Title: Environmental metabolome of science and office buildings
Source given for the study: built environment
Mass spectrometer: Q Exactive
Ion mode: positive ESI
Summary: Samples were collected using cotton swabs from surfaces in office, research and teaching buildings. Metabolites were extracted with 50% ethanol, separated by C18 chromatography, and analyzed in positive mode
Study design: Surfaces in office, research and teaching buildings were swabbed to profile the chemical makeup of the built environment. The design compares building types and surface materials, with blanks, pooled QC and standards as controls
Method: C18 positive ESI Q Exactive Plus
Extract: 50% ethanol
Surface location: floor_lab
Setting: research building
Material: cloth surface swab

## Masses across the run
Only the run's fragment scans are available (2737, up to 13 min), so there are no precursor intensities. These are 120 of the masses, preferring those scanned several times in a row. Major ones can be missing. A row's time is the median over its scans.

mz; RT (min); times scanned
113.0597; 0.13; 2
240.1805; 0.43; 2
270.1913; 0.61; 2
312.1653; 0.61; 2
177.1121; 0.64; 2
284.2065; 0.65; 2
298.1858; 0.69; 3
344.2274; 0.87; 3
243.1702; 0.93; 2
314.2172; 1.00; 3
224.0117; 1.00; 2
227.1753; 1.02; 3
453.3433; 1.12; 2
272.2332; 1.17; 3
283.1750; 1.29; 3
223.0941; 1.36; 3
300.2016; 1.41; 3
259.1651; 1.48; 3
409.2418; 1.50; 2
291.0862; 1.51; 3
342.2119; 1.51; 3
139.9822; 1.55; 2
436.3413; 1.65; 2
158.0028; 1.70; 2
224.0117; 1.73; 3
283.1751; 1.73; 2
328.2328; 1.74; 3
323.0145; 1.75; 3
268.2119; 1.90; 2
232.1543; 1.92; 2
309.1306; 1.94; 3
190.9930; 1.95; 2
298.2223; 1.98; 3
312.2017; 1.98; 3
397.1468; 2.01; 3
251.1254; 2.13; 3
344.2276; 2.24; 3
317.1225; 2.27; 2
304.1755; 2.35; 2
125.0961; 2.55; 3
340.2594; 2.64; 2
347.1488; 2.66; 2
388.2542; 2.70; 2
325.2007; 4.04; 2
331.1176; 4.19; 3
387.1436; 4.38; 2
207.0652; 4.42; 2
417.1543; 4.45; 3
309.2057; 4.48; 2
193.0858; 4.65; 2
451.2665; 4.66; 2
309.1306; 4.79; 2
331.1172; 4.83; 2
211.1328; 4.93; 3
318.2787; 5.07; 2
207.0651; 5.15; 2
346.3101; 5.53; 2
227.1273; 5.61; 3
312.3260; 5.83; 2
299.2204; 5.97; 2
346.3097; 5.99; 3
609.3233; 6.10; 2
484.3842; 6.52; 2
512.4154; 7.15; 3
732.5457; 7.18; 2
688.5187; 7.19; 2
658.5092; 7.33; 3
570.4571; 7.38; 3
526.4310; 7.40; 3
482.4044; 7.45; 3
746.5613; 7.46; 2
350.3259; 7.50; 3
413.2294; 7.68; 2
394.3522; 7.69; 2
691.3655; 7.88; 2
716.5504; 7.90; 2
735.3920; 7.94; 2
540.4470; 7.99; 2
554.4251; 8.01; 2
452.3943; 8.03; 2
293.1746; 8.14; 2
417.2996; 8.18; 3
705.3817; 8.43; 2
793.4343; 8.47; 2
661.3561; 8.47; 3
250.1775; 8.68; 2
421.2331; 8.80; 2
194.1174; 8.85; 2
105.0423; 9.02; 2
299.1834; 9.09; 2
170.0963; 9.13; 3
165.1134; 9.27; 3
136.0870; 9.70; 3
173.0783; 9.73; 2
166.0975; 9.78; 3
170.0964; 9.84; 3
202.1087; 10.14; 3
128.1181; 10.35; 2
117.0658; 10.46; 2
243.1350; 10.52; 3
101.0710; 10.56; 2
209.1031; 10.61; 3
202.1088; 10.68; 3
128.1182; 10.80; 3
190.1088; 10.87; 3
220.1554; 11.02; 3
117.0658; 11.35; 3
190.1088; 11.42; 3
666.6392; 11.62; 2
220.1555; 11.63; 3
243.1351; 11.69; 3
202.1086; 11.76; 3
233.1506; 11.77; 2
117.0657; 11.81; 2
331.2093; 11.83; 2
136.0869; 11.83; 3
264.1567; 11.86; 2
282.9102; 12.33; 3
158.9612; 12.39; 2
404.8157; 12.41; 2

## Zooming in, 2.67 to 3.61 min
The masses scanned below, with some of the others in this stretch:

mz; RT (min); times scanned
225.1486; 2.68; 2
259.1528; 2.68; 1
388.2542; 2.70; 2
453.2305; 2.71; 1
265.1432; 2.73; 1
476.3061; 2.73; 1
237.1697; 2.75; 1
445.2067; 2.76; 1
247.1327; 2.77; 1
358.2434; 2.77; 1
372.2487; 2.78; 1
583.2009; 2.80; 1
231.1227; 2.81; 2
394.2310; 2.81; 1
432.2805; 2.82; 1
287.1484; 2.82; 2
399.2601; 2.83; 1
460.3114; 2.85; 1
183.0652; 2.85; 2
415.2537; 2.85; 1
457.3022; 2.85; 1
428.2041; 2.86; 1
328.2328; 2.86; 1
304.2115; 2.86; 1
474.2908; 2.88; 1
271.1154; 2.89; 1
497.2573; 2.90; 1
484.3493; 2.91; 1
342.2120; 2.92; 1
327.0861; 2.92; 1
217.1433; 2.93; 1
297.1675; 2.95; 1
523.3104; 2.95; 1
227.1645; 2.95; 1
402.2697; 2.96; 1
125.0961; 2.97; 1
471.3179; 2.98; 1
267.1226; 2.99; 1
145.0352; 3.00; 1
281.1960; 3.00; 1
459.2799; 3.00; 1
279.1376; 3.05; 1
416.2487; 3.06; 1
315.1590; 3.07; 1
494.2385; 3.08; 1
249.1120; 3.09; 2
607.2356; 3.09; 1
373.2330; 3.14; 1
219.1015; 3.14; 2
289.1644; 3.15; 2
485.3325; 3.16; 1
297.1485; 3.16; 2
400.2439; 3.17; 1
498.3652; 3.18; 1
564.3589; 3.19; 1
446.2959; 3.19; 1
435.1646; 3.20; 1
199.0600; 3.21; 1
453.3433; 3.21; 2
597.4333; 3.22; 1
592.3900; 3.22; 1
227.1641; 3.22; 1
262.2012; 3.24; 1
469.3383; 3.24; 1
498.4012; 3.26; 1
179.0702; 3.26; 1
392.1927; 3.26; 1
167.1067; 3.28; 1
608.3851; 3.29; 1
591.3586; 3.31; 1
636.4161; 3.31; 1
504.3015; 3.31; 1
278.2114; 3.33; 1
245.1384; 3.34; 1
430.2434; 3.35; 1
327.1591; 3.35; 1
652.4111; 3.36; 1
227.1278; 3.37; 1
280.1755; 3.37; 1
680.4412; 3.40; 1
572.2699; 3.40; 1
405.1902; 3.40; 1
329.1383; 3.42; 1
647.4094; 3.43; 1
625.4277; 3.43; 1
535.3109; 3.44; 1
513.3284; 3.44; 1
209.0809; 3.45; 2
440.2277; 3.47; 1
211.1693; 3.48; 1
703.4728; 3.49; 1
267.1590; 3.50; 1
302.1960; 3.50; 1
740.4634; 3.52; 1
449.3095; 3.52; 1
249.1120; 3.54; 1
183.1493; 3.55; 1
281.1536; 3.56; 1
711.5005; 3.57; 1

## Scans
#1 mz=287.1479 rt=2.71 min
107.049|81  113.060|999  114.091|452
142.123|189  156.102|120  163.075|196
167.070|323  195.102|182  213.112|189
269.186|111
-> Ion C14H23O6+, likely [M+H]+ of C14H22O6; structure open. A better scan would help confirm this. Confidence 0.77.
Structure candidates for C14H22O6 [M+H]+, most likely first: C=C(C)C(=O)OCCOCCOCCOC(=O)C(=C)C (38%); not listed (62%)

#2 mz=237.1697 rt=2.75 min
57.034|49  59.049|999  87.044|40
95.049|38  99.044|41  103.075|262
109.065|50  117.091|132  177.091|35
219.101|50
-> Fragment formulas: 117.091 C6H13O2+, 103.075 C5H11O2+, 59.049 C3H7O+. Ion C11H25O5+, likely [M+H]+ of C11H24O5; structure open. Confidence 0.94.

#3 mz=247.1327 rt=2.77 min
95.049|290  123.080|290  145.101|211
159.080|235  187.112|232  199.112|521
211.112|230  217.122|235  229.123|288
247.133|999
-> Fragment formulas: 229.123 C15H17O2+, 123.080 C8H11O+, 95.049 C6H7O+. Level 3: related to the [M+H-2H2O]+ ion of Dihydroartemisinin, CC1CCC2C(C)C(O)OC3OC4(C)CCC1C32OO4, with -H2 (-2.0157 Da). That gives C15H19O3+. The formula is firmer than the structure.

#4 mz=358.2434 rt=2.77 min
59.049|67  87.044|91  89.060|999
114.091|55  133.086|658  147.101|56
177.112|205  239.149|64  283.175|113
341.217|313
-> Peaks explained: 341.217 C15H33O8+, 177.112 C8H17O4+, 133.086 C6H13O3+, 89.060 C4H9O2+. Ion C15H36NO8+, likely [M+NH4]+ of C15H32O8; structure open. Confidence 0.99.

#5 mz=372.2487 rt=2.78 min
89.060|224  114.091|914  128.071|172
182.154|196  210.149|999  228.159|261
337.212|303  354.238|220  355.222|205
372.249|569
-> Assigned ions: 337.212 C18H29N2O4+, 228.159 C12H22NO3+, 210.149 C12H20NO2+, 114.091 C6H12NO+. Ion C18H34N3O5+, likely [M+H]+ of C18H33N3O5; structure open. Confidence 0.80.

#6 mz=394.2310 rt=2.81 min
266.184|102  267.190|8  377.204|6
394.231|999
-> Comes out with scan 5, and the two masses fit one molecule, C18H33N3O5, as [M+H]+ there and [M+Na]+ here. The ion is then C18H33N3NaO5+.

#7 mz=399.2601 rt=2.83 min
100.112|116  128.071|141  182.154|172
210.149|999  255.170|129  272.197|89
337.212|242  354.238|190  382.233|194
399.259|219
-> Fragment formulas: 382.233 C19H32N3O5+, 337.212 C18H29N2O4+, 210.149 C12H20NO2+. Ion C19H35N4O5+, likely [M+H]+ of C19H34N4O5; structure open. Confidence 0.89.

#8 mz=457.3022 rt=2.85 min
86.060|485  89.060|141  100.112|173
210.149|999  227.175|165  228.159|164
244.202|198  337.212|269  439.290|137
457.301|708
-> Assigned ions: 337.212 C18H29N2O4+, 244.202 C12H26N3O2+, 210.149 C12H20NO2+, 86.060 C4H8NO+. Ion C22H41N4O6+, likely [M+H]+ of C22H40N4O6; structure open. Confidence 0.97.
Structure candidates for C22H40N4O6 [M+H]+, most likely first: NC(=O)CCCCC(=O)NCCCCCCNC(=O)CCCCC(=O)NCCCC(=O)O (in silico) (16%); not listed (84%)

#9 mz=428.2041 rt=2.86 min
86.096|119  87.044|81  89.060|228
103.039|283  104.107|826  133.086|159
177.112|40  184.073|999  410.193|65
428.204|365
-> Assigned product ions: 184.073 C5H15NO4P+, 104.107 C5H14NO+. [M+H]+ of LPC 9:1;O2, C17H34NO9P. Confidence 0.90.

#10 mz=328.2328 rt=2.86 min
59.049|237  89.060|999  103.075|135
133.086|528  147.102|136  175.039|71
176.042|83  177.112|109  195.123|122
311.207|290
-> Assigned product ions: 311.207 C14H31O7+, 147.102 C7H15O3+, 133.086 C6H13O3+, 103.075 C5H11O2+, 89.060 C4H9O2+, 59.049 C3H7O+. Ion C14H34NO7+, likely [M+NH4]+ of C14H30O7; structure open. Confidence 0.96.
Structure candidates for C14H30O7 [M+NH4]+, most likely first: OCCCOCCOCCOCCOCCOCCCO (10%); OCCCOCCCOCCOCCOCCOCCO (in silico) (5%); CC(O)COC(C)COCCOCCOCCOCCO (in silico) (4%); not listed (81%)

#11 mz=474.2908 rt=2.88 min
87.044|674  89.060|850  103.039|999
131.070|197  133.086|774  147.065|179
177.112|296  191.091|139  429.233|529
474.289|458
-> Assigned ions: 103.039 C4H7O3+, 89.060 C4H9O2+. Ion C20H44NO11+, likely [M+NH4]+ of C20H40O11; structure open. Confidence 0.97.
Structure candidates for C20H40O11 [M+NH4]+, most likely first: CCOC(=O)COCCOCCOCCOCCOCCOCCOCCOCCO (in silico) (19%); not listed (81%)

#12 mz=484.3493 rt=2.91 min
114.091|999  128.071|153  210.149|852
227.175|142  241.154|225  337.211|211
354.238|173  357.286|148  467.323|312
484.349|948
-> Peaks explained: 467.323 C24H43N4O5+, 241.154 C12H21N2O3+, 210.149 C12H20NO2+, 114.091 C6H12NO+. Ion C24H46N5O5+, likely [M+H]+ of C24H45N5O5; structure open. Confidence 0.98.

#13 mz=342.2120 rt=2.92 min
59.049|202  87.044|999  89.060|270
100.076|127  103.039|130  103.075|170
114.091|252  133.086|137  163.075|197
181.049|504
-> Peaks explained: 181.049 C9H9O4+, 89.060 C4H9O2+, 87.044 C4H7O2+. Composition C14H32NO8+; not identified further. Confidence 0.98.

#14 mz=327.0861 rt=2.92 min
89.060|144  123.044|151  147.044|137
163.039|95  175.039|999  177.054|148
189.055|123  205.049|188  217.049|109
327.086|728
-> Fragments: 205.049 C11H9O4+, 177.054 C10H9O3+, 175.039 C10H7O3+, 123.044 C7H7O2+. Composition C18H15O6+; not identified further. Confidence 1.00. Class: Flavonoids.

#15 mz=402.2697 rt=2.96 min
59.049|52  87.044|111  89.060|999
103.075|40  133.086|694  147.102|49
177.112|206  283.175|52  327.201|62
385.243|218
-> Fragments: 385.243 C17H37O9+, 327.201 C14H31O8+, 177.112 C8H17O4+, 133.086 C6H13O3+, 89.060 C4H9O2+, 87.044 C4H7O2+. Ion C17H40NO9+, likely [M+NH4]+ of C17H36O9; structure open. Confidence 0.96.
Structure candidates for C17H36O9 [M+NH4]+, most likely first: COCCOCCOCCOCCOCCOCCOCCOCCO (23%); OCCOCCOCCOCCCOCCOCCOCCOCCO (in silico) (6%); OCCOCCOCCCOCCOCCOCCOCCOCCO (in silico) (3%); not listed (68%)

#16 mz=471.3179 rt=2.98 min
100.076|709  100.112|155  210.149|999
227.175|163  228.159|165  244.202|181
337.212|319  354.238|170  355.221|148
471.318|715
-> Peaks explained: 337.212 C18H29N2O4+, 244.202 C12H26N3O2+, 210.149 C12H20NO2+, 100.076 C5H10NO+. Ion C23H43N4O6+, likely [M+H]+ of C23H42N4O6; structure open. Confidence 0.87.

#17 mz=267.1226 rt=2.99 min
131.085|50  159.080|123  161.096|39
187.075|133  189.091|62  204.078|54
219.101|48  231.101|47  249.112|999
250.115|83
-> Assigned product ions: 249.112 C14H17O4+, 219.101 C13H15O3+, 189.091 C12H13O2+, 187.075 C12H11O2+, 159.080 C11H11O+, 131.085 C10H11+. Ion C14H19O5+, likely [M+H]+ of C14H18O5; structure open. Confidence 0.95.

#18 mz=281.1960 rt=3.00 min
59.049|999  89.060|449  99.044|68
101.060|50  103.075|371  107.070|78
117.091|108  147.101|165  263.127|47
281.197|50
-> Ion C13H29O6+, likely [M+H]+ of C13H28O6; structure open. Confidence 0.97.

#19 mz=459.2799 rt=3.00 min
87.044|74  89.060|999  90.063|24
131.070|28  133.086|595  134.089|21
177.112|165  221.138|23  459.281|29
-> Assigned ions: 221.138 C10H21O5+, 177.112 C8H17O4+, 133.086 C6H13O3+, 131.070 C6H11O3+, 89.060 C4H9O2+, 87.044 C4H7O2+. [M+H]+ of C20H42O11. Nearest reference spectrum decaethylene glycol, OCCOCCOCCOCCOCCOCCOCCOCCOCCOCCO; the fit is partial, so an isomer is as likely.

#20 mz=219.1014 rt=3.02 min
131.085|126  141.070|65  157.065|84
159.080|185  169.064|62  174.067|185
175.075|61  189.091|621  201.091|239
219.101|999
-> Fragments: 201.091 C13H13O2+, 189.091 C12H13O2+. Composition C13H15O3+; not identified further. Confidence 1.00.

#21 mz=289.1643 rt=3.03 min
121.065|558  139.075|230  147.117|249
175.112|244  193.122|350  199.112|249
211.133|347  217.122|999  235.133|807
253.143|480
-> Peaks explained: 235.133 C14H19O3+, 217.122 C14H17O2+, 121.065 C8H9O+. Ion C14H25O6+, likely [M+H]+ of C14H24O6; structure open. Confidence 0.99.
Structure candidates for C14H24O6 [M+H]+, most likely first: 3,10-dihydroxy-4,9-dimethyldodec-6-enedioic acid, CC(CC=CCC(C)C(O)CC(=O)O)C(O)CC(=O)O (30%); not listed (70%)

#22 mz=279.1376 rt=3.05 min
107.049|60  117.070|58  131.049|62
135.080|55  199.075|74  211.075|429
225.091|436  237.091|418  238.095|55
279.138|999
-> Assigned product ions: 237.091 C16H13O2+, 225.091 C15H13O2+, 211.075 C14H11O2+, 199.075 C13H11O2+. Composition C19H19O2+; not identified further. Confidence 0.99.

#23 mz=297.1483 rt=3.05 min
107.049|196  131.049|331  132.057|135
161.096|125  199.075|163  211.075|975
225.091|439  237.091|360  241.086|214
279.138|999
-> Peaks explained: 279.138 C19H19O2+, 211.075 C14H11O2+. Composition C19H21O3+; not identified further. Confidence 1.00.

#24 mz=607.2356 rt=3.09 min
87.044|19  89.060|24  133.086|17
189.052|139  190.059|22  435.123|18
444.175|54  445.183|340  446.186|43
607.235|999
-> Ion C28H40NaO13+, likely [M+Na]+ of C28H40O13; structure open. Confidence 0.95.
Structure candidates for C28H40O13 [M+Na]+, most likely first: COc1cc(CC(CO)C(CO)Cc2cc(OC)c(OC3OC(CO)C(O)C(O)C3O)c(OC)c2)cc(OC)c1O (45%); COCC(Cc1cc(OC)c(O)c(OC)c1)C(COC1OC(CO)C(O)C(O)C1O)Cc1cc(O)c(O)c(OC)c1 (4%); COc1cc(CC(CO)C(COC2OC(CO)C(O)C(O)C2O)Cc2cc(OC)c(O)c(OC)c2)cc(OC)c1O (3%); not listed (48%)

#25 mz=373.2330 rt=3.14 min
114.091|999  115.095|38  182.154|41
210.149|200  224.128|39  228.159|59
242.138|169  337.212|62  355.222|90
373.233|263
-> Fragments: 355.222 C18H31N2O5+, 337.212 C18H29N2O4+, 242.138 C12H20NO4+, 228.159 C12H22NO3+, 210.149 C12H20NO2+, 114.091 C6H12NO+. Ion C18H33N2O6+, likely [M+H]+ of C18H32N2O6; structure open. Confidence 0.99. Class: Carboxylic acids and derivatives.
Structure candidates for C18H32N2O6 [M+H]+, most likely first: O=C(O)CCCCCNC(=O)CCCCC(=O)NCCCCCC(=O)O (18%); O=C(O)CCCCCNC(=O)CCCCCNC(=O)CCCCC(=O)O (in silico) (15%); not listed (67%)

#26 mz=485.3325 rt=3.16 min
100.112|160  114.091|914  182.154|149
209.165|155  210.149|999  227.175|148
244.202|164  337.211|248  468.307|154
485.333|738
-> Fragments: 337.211 C18H29N2O4+, 244.202 C12H26N3O2+, 210.149 C12H20NO2+, 114.091 C6H12NO+. Ion C24H45N4O6+, likely [M+H]+ of C24H44N4O6; structure open. Confidence 0.98. Class: Fatty Acyls.

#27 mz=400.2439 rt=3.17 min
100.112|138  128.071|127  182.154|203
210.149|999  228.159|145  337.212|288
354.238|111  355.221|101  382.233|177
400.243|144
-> Ion C19H34N3O6+, likely [M+H]+ of C19H33N3O6; structure open. Confidence 0.79.

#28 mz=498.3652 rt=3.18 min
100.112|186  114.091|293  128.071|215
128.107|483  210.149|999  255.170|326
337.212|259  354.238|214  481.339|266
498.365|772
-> Assigned product ions: 255.170 C13H23N2O3+, 210.149 C12H20NO2+, 128.107 C7H14NO+. Ion C25H48N5O5+, likely [M+H]+ of C25H47N5O5; structure open. Confidence 0.97.

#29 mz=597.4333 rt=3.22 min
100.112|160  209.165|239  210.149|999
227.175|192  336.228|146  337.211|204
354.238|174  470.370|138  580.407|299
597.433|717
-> Peaks explained: 580.407 C30H54N5O6+, 210.149 C12H20NO2+. Ion C30H57N6O6+, likely [M+H]+ of C30H56N6O6; structure open. Confidence 0.94.
Structure candidates for C30H56N6O6 [M+H]+, most likely first: NC(=O)CCCCC(=O)NCCCCCCNC(=O)CCCCC(=O)NCCCCCCNC(=O)CCCCC(N)=O (in silico) (14%); not listed (86%)

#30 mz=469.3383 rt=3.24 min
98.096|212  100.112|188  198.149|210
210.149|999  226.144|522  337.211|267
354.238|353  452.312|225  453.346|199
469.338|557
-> Fragment formulas: 452.312 C24H42N3O5+, 354.238 C18H32N3O4+, 337.211 C18H29N2O4+, 226.144 C12H20NO3+, 210.149 C12H20NO2+, 98.096 C6H12N+. Ion C24H45N4O5+, likely [M+H]+ of C24H44N4O5; structure open. Confidence 0.95. Class: Fatty Acyls.

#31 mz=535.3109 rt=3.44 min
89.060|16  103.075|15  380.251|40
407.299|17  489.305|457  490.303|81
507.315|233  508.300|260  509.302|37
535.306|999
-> Losses from the precursor: HCN to 508.300, CO to 507.315, CH2O2 to 489.305.

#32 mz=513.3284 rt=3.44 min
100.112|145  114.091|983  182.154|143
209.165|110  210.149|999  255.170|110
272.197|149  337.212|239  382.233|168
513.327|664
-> Assigned product ions: 337.212 C18H29N2O4+, 210.149 C12H20NO2+, 114.091 C6H12NO+. Ion C25H45N4O7+, likely [M+H]+ of C25H44N4O7; structure open. Confidence 0.95.

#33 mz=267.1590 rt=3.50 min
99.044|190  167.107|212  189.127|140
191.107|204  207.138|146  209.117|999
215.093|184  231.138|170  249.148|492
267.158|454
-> Assigned product ions: 249.148 C15H21O3+, 231.138 C15H19O2+, 209.117 C12H17O3+, 191.107 C12H15O2+, 167.107 C10H15O2+, 99.044 C5H7O2+. Composition C15H23O4+; not identified further. Confidence 1.00.

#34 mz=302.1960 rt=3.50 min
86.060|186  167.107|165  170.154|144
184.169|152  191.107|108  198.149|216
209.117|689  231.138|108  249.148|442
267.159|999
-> Fragments: 267.159 C15H23O4+, 249.148 C15H21O3+, 209.117 C12H17O3+, 198.149 C11H20NO2+. Composition C15H28NO5+; not identified further. Confidence 1.00.

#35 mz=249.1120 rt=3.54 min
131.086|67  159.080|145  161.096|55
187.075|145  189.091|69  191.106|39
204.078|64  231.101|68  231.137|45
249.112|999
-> Fragment formulas: 187.075 C12H11O2+, 159.080 C11H11O+. Composition C14H17O4+; not identified further. Confidence 1.00.

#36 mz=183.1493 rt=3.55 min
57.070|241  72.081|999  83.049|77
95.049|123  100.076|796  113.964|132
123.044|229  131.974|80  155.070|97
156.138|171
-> Fragments: 156.138 C9H18NO+, 100.076 C5H10NO+, 72.081 C4H10N+, 57.070 C4H9+. Composition C10H19N2O+; not identified further. Confidence 1.00.

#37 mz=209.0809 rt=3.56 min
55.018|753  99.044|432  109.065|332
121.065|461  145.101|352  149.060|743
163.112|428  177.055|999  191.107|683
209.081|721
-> Assigned product ions: 177.055 C10H9O3+, 149.060 C9H9O2+, 121.065 C8H9O+, 109.065 C7H9O+, 99.044 C5H7O2+, 55.018 C3H3O+. Composition C11H13O4+; not identified further. Confidence 1.00.

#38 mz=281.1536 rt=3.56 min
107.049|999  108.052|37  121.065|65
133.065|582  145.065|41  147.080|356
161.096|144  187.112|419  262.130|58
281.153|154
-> Assigned ions: 133.065 C9H9O+, 107.049 C7H7O+. Composition C19H21O2+; not identified further. Confidence 0.98.

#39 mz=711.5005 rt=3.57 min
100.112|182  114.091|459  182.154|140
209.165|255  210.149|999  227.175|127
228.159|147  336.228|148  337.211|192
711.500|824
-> Ion C36H67N6O8+, likely [M+H]+ of C36H66N6O8; structure open. Confidence 0.72.

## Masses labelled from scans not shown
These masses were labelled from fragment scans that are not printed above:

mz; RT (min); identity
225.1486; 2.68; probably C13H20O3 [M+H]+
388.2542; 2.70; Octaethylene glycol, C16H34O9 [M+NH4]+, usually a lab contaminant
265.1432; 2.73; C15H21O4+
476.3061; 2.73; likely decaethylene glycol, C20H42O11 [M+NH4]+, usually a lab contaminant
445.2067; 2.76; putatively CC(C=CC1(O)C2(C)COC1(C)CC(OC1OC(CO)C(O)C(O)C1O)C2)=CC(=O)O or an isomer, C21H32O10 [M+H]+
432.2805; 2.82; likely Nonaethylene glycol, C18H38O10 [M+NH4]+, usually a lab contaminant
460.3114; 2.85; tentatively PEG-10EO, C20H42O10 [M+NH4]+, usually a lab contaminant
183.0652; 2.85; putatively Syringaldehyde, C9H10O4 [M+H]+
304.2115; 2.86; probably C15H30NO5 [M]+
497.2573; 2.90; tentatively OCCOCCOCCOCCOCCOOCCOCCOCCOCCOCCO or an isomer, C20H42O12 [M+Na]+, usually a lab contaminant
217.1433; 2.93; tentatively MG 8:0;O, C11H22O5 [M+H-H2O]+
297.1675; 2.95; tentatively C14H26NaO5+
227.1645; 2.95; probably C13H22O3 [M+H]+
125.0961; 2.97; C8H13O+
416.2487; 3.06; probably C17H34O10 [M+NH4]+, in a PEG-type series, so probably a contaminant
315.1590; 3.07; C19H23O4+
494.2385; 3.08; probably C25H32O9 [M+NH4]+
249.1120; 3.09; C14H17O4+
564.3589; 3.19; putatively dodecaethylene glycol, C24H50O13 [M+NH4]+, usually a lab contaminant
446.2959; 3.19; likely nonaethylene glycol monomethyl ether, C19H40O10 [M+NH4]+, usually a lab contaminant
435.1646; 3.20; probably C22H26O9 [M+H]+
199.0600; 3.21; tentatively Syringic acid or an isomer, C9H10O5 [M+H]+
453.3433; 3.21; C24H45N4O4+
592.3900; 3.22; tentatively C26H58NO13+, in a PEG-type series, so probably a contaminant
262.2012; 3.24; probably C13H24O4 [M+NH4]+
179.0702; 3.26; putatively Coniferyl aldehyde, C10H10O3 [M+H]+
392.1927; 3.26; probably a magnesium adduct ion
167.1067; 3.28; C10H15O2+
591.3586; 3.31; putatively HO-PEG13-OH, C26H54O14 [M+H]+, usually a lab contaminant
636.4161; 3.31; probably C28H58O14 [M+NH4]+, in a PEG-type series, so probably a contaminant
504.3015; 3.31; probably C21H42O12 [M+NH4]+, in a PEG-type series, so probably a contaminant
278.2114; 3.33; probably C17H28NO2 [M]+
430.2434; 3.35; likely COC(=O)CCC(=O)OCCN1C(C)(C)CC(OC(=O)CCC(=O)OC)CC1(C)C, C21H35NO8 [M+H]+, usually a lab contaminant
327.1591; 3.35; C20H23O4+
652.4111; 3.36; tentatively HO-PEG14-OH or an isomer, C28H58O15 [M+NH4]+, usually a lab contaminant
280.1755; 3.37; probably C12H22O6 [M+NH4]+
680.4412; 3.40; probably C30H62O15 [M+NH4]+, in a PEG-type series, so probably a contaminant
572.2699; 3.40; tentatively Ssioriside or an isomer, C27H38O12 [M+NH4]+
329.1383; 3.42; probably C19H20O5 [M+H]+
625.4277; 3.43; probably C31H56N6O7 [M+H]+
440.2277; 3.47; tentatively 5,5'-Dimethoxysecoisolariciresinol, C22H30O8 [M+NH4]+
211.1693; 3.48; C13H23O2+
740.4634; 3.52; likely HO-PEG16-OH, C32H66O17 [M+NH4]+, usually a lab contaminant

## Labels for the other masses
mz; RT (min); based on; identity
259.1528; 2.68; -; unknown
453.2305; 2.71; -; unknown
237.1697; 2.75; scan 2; probably C11H24O5 [M+H]+
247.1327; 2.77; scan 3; C15H19O3+
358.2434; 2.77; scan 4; probably C15H32O8 [M+NH4]+, in a PEG-type series, so probably a contaminant
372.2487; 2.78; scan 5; probably C18H33N3O5 [M+H]+
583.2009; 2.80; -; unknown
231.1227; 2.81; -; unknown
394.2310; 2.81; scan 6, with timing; probably [M+Na]+ of the molecule that gives 372.2487 (C18H33N3O5)
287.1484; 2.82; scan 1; probably C14H22O6 [M+H]+
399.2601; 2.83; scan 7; probably C19H34N4O5 [M+H]+
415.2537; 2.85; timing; probably [M+H]+ of the molecule that gives 432.2805 (likely Nonaethylene glycol), usually a lab contaminant
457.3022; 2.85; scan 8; probably C22H40N4O6 [M+H]+
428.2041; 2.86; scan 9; LPC 9:1;O2, C17H34NO9P [M+H]+
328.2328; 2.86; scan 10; probably C14H30O7 [M+NH4]+
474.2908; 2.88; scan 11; probably C20H40O11 [M+NH4]+
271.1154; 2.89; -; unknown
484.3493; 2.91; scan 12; probably C24H45N5O5 [M+H]+
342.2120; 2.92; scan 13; C14H32NO8+
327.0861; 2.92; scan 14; C18H15O6+
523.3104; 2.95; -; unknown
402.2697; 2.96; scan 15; probably C17H36O9 [M+NH4]+, in a PEG-type series, so probably a contaminant
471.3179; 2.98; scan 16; probably C23H42N4O6 [M+H]+
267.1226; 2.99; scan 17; probably C14H18O5 [M+H]+
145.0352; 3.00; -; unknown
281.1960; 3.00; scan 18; probably C13H28O6 [M+H]+
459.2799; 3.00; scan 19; tentatively decaethylene glycol or an isomer, C20H42O11 [M+H]+, usually a lab contaminant
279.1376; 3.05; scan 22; C19H19O2+
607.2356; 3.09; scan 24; probably C28H40O13 [M+Na]+
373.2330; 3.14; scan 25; probably C18H32N2O6 [M+H]+
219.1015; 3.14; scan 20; C13H15O3+
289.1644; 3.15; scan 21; probably C14H24O6 [M+H]+
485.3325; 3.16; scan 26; probably C24H44N4O6 [M+H]+
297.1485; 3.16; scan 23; C19H21O3+
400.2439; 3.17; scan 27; probably C19H33N3O6 [M+H]+
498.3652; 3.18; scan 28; probably C25H47N5O5 [M+H]+
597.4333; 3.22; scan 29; probably C30H56N6O6 [M+H]+
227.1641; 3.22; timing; probably [M+H-H2O]+ of the molecule that gives 262.2012 (C13H24O4)
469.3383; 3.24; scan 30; probably C24H44N4O5 [M+H]+
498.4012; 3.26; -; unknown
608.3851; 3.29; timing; probably [M+NH4]+ of the molecule that gives 591.3586 (putatively HO-PEG13-OH), usually a lab contaminant
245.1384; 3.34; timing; probably [M+H-H2O]+ of the molecule that gives 280.1755 (C12H22O6)
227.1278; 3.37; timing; probably [M+H-2H2O]+ of the molecule that gives 280.1755 (C12H22O6)
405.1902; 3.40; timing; probably [M+H-H2O]+ of the molecule that gives 440.2277 (tentatively 5,5'-Dimethoxysecoisolariciresinol)
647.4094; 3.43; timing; probably [M+Na]+ of the molecule that gives 625.4277 (C31H56N6O7)
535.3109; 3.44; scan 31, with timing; probably [M+Na]+ of the molecule that gives 513.3284 (C25H44N4O7)
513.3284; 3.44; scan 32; probably C25H44N4O7 [M+H]+
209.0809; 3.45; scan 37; C11H13O4+
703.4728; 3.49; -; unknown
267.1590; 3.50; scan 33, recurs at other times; C15H23O4+ (perhaps background, or a peak's tail)
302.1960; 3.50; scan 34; C15H28NO5+
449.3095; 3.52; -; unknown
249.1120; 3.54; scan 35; C14H17O4+
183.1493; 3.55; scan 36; C10H19N2O+
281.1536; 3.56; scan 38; C19H21O2+
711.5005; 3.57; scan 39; probably C36H66N6O8 [M+H]+

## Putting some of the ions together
- At 2.78 min, 2 masses probably come from one molecule, C18H33N3O5: 372.2487 [M+H]+ and 394.2310 [M+Na]+.
- At 2.82 min, 2 masses probably come from one molecule, likely Nonaethylene glycol (C18H38O10), usually a lab contaminant: 432.2805 [M+NH4]+ and 415.2537 [M+H]+.
- At 3.24 min, 2 masses probably come from one molecule, C13H24O4: 262.2012 [M+NH4]+ and 227.1641 [M+H-H2O]+.
- At 3.31 min, 2 masses probably come from one molecule, putatively HO-PEG13-OH (C26H54O14), usually a lab contaminant: 591.3586 [M+H]+ and 608.3851 [M+NH4]+.
- At 3.37 min, 3 masses probably come from one molecule, C12H22O6: 280.1755 [M+NH4]+, 245.1384 [M+H-H2O]+ and 227.1278 [M+H-2H2O]+.
- At 3.43 min, 2 masses probably come from one molecule, C31H56N6O7: 625.4277 [M+H]+ and 647.4094 [M+Na]+.
- At 3.44 min, 2 masses probably come from one molecule, C25H44N4O7: 513.3284 [M+H]+ and 535.3109 [M+Na]+.
- At 3.47 min, 2 masses probably come from one molecule, tentatively 5,5'-Dimethoxysecoisolariciresinol (C22H30O8): 440.2277 [M+NH4]+ and 405.1902 [M+H-H2O]+.